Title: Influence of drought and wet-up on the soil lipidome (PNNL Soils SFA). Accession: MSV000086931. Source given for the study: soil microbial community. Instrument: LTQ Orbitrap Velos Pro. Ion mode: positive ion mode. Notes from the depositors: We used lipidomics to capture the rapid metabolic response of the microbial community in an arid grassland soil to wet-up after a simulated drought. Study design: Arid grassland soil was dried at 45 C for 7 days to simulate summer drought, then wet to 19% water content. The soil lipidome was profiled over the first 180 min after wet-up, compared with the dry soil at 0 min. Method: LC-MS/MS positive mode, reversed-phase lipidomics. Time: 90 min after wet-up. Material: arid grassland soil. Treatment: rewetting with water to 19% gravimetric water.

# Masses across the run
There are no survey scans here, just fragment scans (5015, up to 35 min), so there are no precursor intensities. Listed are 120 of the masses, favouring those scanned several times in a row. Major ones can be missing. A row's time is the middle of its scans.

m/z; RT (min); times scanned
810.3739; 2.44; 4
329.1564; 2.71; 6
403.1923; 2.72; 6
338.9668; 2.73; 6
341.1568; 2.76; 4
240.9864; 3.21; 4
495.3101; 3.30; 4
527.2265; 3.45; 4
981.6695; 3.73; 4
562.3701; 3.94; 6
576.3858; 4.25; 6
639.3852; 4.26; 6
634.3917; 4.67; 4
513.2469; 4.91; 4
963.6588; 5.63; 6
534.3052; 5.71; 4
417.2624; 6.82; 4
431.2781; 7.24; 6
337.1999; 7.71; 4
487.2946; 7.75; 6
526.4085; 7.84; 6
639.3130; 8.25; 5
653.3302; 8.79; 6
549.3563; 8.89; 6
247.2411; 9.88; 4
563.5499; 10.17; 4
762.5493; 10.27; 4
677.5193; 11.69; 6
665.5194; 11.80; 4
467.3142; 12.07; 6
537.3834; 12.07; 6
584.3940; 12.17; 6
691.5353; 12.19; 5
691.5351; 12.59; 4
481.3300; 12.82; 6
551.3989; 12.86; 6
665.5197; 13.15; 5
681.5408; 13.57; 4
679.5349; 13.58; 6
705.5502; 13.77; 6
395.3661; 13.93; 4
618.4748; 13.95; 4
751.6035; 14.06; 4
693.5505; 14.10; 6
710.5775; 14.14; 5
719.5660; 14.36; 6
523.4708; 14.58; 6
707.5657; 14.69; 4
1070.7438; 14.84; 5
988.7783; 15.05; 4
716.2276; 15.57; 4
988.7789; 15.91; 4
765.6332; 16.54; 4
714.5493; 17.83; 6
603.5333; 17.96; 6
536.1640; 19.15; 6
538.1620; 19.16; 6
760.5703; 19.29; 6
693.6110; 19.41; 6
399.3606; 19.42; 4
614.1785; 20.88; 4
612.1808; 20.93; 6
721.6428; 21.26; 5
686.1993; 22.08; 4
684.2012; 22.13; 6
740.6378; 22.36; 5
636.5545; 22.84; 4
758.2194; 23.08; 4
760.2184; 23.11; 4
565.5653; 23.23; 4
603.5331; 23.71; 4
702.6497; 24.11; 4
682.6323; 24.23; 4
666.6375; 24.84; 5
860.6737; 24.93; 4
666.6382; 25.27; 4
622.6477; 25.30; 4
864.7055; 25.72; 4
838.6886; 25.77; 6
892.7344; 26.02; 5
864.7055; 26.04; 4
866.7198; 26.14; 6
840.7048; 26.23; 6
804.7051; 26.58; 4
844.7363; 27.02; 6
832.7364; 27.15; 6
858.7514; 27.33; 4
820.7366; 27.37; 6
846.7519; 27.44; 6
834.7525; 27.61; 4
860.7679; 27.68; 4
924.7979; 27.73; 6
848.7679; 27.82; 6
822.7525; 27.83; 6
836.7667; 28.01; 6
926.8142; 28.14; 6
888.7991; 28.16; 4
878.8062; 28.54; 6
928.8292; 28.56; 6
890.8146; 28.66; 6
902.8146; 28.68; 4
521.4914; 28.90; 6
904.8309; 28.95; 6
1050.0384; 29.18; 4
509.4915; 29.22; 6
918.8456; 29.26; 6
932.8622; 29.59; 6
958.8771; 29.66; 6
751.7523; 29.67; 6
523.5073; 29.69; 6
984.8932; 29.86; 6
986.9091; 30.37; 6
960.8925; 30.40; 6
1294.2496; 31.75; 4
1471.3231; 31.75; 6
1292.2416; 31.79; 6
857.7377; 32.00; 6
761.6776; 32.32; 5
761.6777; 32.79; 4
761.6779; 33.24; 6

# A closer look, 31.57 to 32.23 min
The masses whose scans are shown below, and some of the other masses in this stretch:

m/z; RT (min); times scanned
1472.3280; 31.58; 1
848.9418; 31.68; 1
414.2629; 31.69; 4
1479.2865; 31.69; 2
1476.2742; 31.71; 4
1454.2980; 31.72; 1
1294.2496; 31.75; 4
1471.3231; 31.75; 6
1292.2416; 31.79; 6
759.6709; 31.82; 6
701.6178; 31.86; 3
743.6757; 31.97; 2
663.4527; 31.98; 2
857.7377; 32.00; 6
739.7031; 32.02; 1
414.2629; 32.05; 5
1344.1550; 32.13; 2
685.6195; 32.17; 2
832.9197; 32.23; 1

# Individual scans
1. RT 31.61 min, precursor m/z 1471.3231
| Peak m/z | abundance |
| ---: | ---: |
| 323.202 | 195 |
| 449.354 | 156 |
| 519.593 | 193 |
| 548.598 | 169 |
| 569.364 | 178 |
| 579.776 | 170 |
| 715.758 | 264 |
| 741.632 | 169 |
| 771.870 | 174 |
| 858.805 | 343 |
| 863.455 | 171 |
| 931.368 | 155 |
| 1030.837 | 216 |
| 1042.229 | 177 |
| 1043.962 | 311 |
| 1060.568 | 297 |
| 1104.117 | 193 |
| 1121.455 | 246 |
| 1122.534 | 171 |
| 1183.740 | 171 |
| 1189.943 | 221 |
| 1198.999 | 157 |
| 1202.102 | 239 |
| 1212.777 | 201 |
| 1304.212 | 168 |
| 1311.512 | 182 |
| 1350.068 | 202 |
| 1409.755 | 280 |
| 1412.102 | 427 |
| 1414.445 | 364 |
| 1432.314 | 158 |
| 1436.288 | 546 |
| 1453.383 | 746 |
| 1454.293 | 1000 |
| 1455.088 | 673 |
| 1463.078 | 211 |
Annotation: Mass differences fit NH3 to 1454.293, H2O + NH3 to 1436.288.

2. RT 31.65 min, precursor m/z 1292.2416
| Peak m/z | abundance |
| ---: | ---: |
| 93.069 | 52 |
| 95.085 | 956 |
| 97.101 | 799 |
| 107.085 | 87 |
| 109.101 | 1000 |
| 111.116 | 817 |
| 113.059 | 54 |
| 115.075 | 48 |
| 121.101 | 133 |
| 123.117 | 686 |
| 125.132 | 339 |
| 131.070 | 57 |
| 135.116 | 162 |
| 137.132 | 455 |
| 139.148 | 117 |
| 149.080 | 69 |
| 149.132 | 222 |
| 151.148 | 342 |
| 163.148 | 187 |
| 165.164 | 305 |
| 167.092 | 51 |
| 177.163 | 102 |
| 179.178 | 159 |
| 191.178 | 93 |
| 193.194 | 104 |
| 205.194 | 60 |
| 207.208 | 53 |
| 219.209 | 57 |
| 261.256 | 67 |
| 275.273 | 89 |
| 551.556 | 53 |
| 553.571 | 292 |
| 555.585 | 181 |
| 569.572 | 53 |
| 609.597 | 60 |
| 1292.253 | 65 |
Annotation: Fragments with one fitting formula: 165.164 C12H21+, 163.148 C12H19+, 151.148 C11H19+, 149.132 C11H17+, 139.148 C10H19+, 137.132 C10H17+, 135.116 C10H15+, 131.070 C6H11O3+, 125.132 C9H17+, 123.117 C9H15+, 121.101 C9H13+, 111.116 C8H15+, 109.101 C8H13+, 107.085 C8H11+, 97.101 C7H13+, 95.085 C7H11+, 93.069 C7H9+.

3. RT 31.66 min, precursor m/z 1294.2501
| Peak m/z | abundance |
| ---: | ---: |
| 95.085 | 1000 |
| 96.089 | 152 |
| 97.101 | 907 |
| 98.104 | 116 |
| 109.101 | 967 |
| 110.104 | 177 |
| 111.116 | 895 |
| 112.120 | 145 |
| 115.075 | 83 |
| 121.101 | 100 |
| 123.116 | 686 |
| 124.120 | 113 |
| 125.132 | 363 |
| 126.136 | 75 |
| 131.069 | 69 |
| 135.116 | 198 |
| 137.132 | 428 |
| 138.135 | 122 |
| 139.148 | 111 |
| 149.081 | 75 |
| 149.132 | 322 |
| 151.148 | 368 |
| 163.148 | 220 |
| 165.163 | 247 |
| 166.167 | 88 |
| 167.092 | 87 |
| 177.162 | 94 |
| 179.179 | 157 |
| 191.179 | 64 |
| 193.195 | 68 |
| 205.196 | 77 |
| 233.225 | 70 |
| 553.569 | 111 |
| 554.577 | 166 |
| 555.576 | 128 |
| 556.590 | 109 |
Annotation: Fragments with one fitting formula: 167.092 C7H11N4O+, 165.163 C12H21+, 163.148 C12H19+, 151.148 C11H19+, 149.132 C11H17+, 139.148 C10H19+, 137.132 C10H17+, 135.116 C10H15+, 125.132 C9H17+, 123.116 C9H15+, 121.101 C9H13+, 115.075 C6H11O2+, 111.116 C8H15+, 109.101 C8H13+, 97.101 C7H13+, 95.085 C7H11+.

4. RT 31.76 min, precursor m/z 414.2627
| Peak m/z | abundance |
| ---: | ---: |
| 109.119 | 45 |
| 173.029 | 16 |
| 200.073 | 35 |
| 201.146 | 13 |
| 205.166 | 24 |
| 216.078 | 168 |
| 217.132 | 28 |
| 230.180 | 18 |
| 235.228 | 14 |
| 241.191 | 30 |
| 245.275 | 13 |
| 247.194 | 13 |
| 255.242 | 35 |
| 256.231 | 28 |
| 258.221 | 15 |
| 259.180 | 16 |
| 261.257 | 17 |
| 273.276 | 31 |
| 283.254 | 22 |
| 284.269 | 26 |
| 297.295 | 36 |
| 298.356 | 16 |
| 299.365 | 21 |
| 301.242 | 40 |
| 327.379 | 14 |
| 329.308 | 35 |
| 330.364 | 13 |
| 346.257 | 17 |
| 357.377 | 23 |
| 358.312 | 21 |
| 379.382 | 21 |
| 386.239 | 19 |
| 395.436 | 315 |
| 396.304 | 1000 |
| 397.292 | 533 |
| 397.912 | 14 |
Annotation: Composition C25H36NO4+; not identified further. A better scan would help confirm this. Some main peaks are unassigned, so the spectrum may be mixed.

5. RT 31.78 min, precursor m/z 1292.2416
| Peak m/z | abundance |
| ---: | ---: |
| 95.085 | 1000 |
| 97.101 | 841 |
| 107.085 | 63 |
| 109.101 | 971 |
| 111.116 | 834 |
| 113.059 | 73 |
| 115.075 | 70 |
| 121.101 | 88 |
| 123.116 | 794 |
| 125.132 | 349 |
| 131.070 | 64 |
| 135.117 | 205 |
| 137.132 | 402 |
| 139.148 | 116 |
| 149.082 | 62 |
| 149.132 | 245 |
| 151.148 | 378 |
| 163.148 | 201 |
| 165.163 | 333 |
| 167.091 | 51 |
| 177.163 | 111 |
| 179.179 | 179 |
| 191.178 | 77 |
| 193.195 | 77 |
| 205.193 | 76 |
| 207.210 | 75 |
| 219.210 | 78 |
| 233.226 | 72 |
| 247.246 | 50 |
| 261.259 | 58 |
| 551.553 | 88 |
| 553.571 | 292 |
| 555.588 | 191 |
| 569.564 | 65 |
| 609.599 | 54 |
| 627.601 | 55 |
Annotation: Fragments with one fitting formula: 165.163 C12H21+, 163.148 C12H19+, 151.148 C11H19+, 149.132 C11H17+, 149.082 C7H9N4+, 139.148 C10H19+, 137.132 C10H17+, 135.117 C10H15+, 131.070 C6H11O3+, 125.132 C9H17+, 123.116 C9H15+, 121.101 C9H13+, 115.075 C6H11O2+, 113.059 C6H9O2+, 111.116 C8H15+, 109.101 C8H13+, 107.085 C8H11+, 97.101 C7H13+, 95.085 C7H11+.

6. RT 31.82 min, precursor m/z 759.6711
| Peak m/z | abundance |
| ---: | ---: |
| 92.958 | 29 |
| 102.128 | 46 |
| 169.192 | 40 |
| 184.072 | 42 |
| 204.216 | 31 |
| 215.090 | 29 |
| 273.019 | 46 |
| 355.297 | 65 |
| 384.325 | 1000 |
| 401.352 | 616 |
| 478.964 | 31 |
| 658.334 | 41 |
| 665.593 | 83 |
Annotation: Formula candidates: C44H92N2O5P+, score 0.26.

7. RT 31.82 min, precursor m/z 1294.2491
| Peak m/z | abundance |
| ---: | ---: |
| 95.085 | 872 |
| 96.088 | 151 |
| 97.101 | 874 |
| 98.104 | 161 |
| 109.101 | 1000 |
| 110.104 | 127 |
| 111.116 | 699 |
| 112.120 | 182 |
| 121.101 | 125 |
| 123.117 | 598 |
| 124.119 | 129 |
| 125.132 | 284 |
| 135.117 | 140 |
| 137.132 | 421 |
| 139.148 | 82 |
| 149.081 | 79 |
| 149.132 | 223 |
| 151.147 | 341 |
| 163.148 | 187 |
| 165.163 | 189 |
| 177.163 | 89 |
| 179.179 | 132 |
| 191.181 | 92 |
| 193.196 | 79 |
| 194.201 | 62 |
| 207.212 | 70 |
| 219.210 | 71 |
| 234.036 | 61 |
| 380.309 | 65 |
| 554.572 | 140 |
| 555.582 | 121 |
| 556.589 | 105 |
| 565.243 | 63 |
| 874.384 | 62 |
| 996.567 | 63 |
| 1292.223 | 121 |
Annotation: Fragments with one fitting formula: 165.163 C12H21+, 163.148 C12H19+, 151.147 C11H19+, 149.132 C11H17+, 139.148 C10H19+, 137.132 C10H17+, 135.117 C10H15+, 125.132 C9H17+, 123.117 C9H15+, 121.101 C9H13+, 111.116 C8H15+, 109.101 C8H13+, 97.101 C7H13+, 95.085 C7H11+.

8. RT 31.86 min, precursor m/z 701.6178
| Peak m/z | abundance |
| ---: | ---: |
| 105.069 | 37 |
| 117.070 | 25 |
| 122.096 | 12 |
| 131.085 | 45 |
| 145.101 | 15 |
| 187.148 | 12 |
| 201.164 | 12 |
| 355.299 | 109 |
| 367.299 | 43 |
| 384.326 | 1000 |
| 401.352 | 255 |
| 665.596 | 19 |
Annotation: [M+H]+ of C44H80N2O4; a weak lead is CCCCCCC(O)CCCCCCCCCCC(=O)NCc1cccc(CNC(=O)CCCCCCCCCCC(O)CCCCCC)c1 or something close to it. Class: Fatty Acyls.
Fragment ions:
131.085: C10H11+
355.299: C25H39O+
367.299: C26H39O+
384.326: C26H42NO+
401.352: C26H45N2O+

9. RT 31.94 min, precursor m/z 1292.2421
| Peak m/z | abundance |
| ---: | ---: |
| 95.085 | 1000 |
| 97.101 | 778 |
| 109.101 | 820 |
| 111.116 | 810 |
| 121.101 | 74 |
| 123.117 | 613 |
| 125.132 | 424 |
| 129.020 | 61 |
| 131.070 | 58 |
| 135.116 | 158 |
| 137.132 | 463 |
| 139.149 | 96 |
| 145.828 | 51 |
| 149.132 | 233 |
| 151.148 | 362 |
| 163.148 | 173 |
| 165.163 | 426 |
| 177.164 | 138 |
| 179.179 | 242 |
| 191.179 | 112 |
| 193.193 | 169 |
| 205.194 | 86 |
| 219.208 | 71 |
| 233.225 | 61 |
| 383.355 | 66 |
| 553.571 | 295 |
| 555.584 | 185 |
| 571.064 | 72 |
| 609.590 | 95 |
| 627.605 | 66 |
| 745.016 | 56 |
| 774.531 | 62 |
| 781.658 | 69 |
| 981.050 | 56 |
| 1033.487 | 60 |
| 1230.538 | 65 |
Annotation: Fragments with one fitting formula: 165.163 C12H21+, 163.148 C12H19+, 151.148 C11H19+, 149.132 C11H17+, 137.132 C10H17+, 135.116 C10H15+, 125.132 C9H17+, 123.117 C9H15+, 121.101 C9H13+, 111.116 C8H15+, 109.101 C8H13+, 97.101 C7H13+, 95.085 C7H11+.

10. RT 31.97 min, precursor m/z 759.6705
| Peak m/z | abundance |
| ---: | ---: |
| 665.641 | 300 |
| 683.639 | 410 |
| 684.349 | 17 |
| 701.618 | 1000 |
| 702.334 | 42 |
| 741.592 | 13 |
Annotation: Formula candidates: C46H87N4O4+, score 0.10.

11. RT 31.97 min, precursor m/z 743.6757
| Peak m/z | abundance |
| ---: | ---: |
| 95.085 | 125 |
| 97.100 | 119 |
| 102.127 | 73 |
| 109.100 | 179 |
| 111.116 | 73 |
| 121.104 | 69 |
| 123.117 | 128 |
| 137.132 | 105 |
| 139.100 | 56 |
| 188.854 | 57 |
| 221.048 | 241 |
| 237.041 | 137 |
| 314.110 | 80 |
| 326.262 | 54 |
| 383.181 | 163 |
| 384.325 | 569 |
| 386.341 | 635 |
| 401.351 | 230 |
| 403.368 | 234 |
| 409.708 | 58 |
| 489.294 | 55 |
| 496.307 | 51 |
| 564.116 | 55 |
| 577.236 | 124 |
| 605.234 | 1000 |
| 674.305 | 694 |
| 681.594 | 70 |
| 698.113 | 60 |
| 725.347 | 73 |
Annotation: Best ion formula, uncertain: C49H88N2NaO+. A better scan would help confirm this.

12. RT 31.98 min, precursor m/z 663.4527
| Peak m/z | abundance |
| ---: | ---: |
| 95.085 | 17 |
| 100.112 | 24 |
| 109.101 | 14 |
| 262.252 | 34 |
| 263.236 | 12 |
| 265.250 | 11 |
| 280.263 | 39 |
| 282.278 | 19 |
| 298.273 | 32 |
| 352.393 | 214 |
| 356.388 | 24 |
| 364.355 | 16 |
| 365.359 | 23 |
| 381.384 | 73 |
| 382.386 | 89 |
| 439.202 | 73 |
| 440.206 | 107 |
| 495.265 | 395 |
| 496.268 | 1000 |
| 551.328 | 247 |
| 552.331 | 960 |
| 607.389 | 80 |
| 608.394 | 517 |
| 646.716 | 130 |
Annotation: Composition C42H64O4P+; not identified further.

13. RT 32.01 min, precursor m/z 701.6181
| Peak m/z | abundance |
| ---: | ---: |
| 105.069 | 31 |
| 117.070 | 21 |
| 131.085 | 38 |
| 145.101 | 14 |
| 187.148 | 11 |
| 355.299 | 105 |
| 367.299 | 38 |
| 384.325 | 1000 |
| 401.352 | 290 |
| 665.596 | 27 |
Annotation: [M+H]+ of C44H80N2O4; a weak lead is CCCCCCC(O)CCCCCCCCCCC(=O)NCc1cccc(CNC(=O)CCCCCCCCCCC(O)CCCCCC)c1 or something close to it. Class: Fatty Acyls.
Fragment ions:
355.299: C25H39O+
384.325: C26H42NO+
401.352: C26H45N2O+

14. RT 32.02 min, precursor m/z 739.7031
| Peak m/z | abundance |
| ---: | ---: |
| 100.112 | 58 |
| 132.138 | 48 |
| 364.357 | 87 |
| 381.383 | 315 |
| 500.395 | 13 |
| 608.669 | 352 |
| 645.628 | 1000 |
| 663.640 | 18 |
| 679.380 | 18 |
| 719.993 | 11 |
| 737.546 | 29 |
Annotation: Formula candidates: C49H91N2O2+, score 0.61. Assuming C49H91N2O2+: fragment formulas: 645.628 C42H81N2O2+, 608.669 C41H86NO+, 381.383 C24H49N2O+, 364.357 C24H46NO+, 132.138 C7H18NO+, 100.112 C6H14N+.

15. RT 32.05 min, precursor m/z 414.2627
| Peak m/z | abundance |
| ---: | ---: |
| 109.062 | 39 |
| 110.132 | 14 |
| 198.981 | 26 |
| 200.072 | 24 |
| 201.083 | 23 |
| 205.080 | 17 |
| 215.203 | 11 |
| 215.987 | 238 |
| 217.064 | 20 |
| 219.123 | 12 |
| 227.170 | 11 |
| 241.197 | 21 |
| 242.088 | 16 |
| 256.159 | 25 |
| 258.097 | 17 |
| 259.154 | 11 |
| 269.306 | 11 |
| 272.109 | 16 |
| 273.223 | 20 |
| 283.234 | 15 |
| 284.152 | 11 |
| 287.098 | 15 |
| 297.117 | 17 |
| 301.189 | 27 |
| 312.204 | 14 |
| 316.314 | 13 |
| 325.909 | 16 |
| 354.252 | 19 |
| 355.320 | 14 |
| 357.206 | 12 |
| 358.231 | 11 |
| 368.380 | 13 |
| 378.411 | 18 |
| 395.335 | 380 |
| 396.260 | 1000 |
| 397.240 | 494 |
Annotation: Composition C25H36NO4+; not identified further. A better scan would help confirm this.

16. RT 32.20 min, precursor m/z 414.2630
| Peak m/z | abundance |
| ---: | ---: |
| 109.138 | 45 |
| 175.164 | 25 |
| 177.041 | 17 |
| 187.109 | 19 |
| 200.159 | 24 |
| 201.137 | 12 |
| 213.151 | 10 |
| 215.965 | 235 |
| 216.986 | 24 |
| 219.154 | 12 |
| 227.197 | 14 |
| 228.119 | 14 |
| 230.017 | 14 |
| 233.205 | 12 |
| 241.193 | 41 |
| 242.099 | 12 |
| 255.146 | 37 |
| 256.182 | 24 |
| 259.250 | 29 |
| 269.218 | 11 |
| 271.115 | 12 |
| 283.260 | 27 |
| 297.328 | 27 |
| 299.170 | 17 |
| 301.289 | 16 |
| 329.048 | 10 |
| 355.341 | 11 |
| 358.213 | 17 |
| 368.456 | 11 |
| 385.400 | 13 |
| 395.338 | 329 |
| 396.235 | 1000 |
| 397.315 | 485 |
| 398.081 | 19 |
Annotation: Composition C25H36NO4+; not identified further. A better scan would help confirm this. Some main peaks are unassigned, so the spectrum may be mixed.

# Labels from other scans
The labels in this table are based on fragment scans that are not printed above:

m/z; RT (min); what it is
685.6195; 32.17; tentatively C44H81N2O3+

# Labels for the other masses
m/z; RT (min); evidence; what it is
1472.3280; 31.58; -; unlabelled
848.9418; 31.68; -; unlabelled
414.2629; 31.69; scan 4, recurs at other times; probably C25H36NO4+ (the spectrum may be mixed) (perhaps background, or a peak's tail)
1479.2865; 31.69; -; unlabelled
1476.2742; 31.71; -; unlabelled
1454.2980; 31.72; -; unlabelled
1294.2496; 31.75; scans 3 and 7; unlabelled
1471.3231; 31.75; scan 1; unlabelled
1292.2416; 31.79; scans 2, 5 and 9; unlabelled
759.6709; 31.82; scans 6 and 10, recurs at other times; unlabelled (perhaps background, or a peak's tail)
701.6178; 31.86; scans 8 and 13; tentatively CCCCCCC(O)CCCCCCCCCCC(=O)NCc1cccc(CNC(=O)CCCCCCCCCCC(O)CCCCCC)c1 or an isomer, C44H80N2O4 [M+H]+, usually a lab contaminant
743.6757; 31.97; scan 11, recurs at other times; tentatively C49H88N2NaO+ (perhaps background, or a peak's tail)
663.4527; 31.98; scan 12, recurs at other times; probably C42H64O4P+ (perhaps background, or a peak's tail)
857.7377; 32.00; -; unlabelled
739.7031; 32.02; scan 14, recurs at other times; unlabelled (perhaps background, or a peak's tail)
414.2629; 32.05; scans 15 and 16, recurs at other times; probably C25H36NO4+ (perhaps background, or a peak's tail)
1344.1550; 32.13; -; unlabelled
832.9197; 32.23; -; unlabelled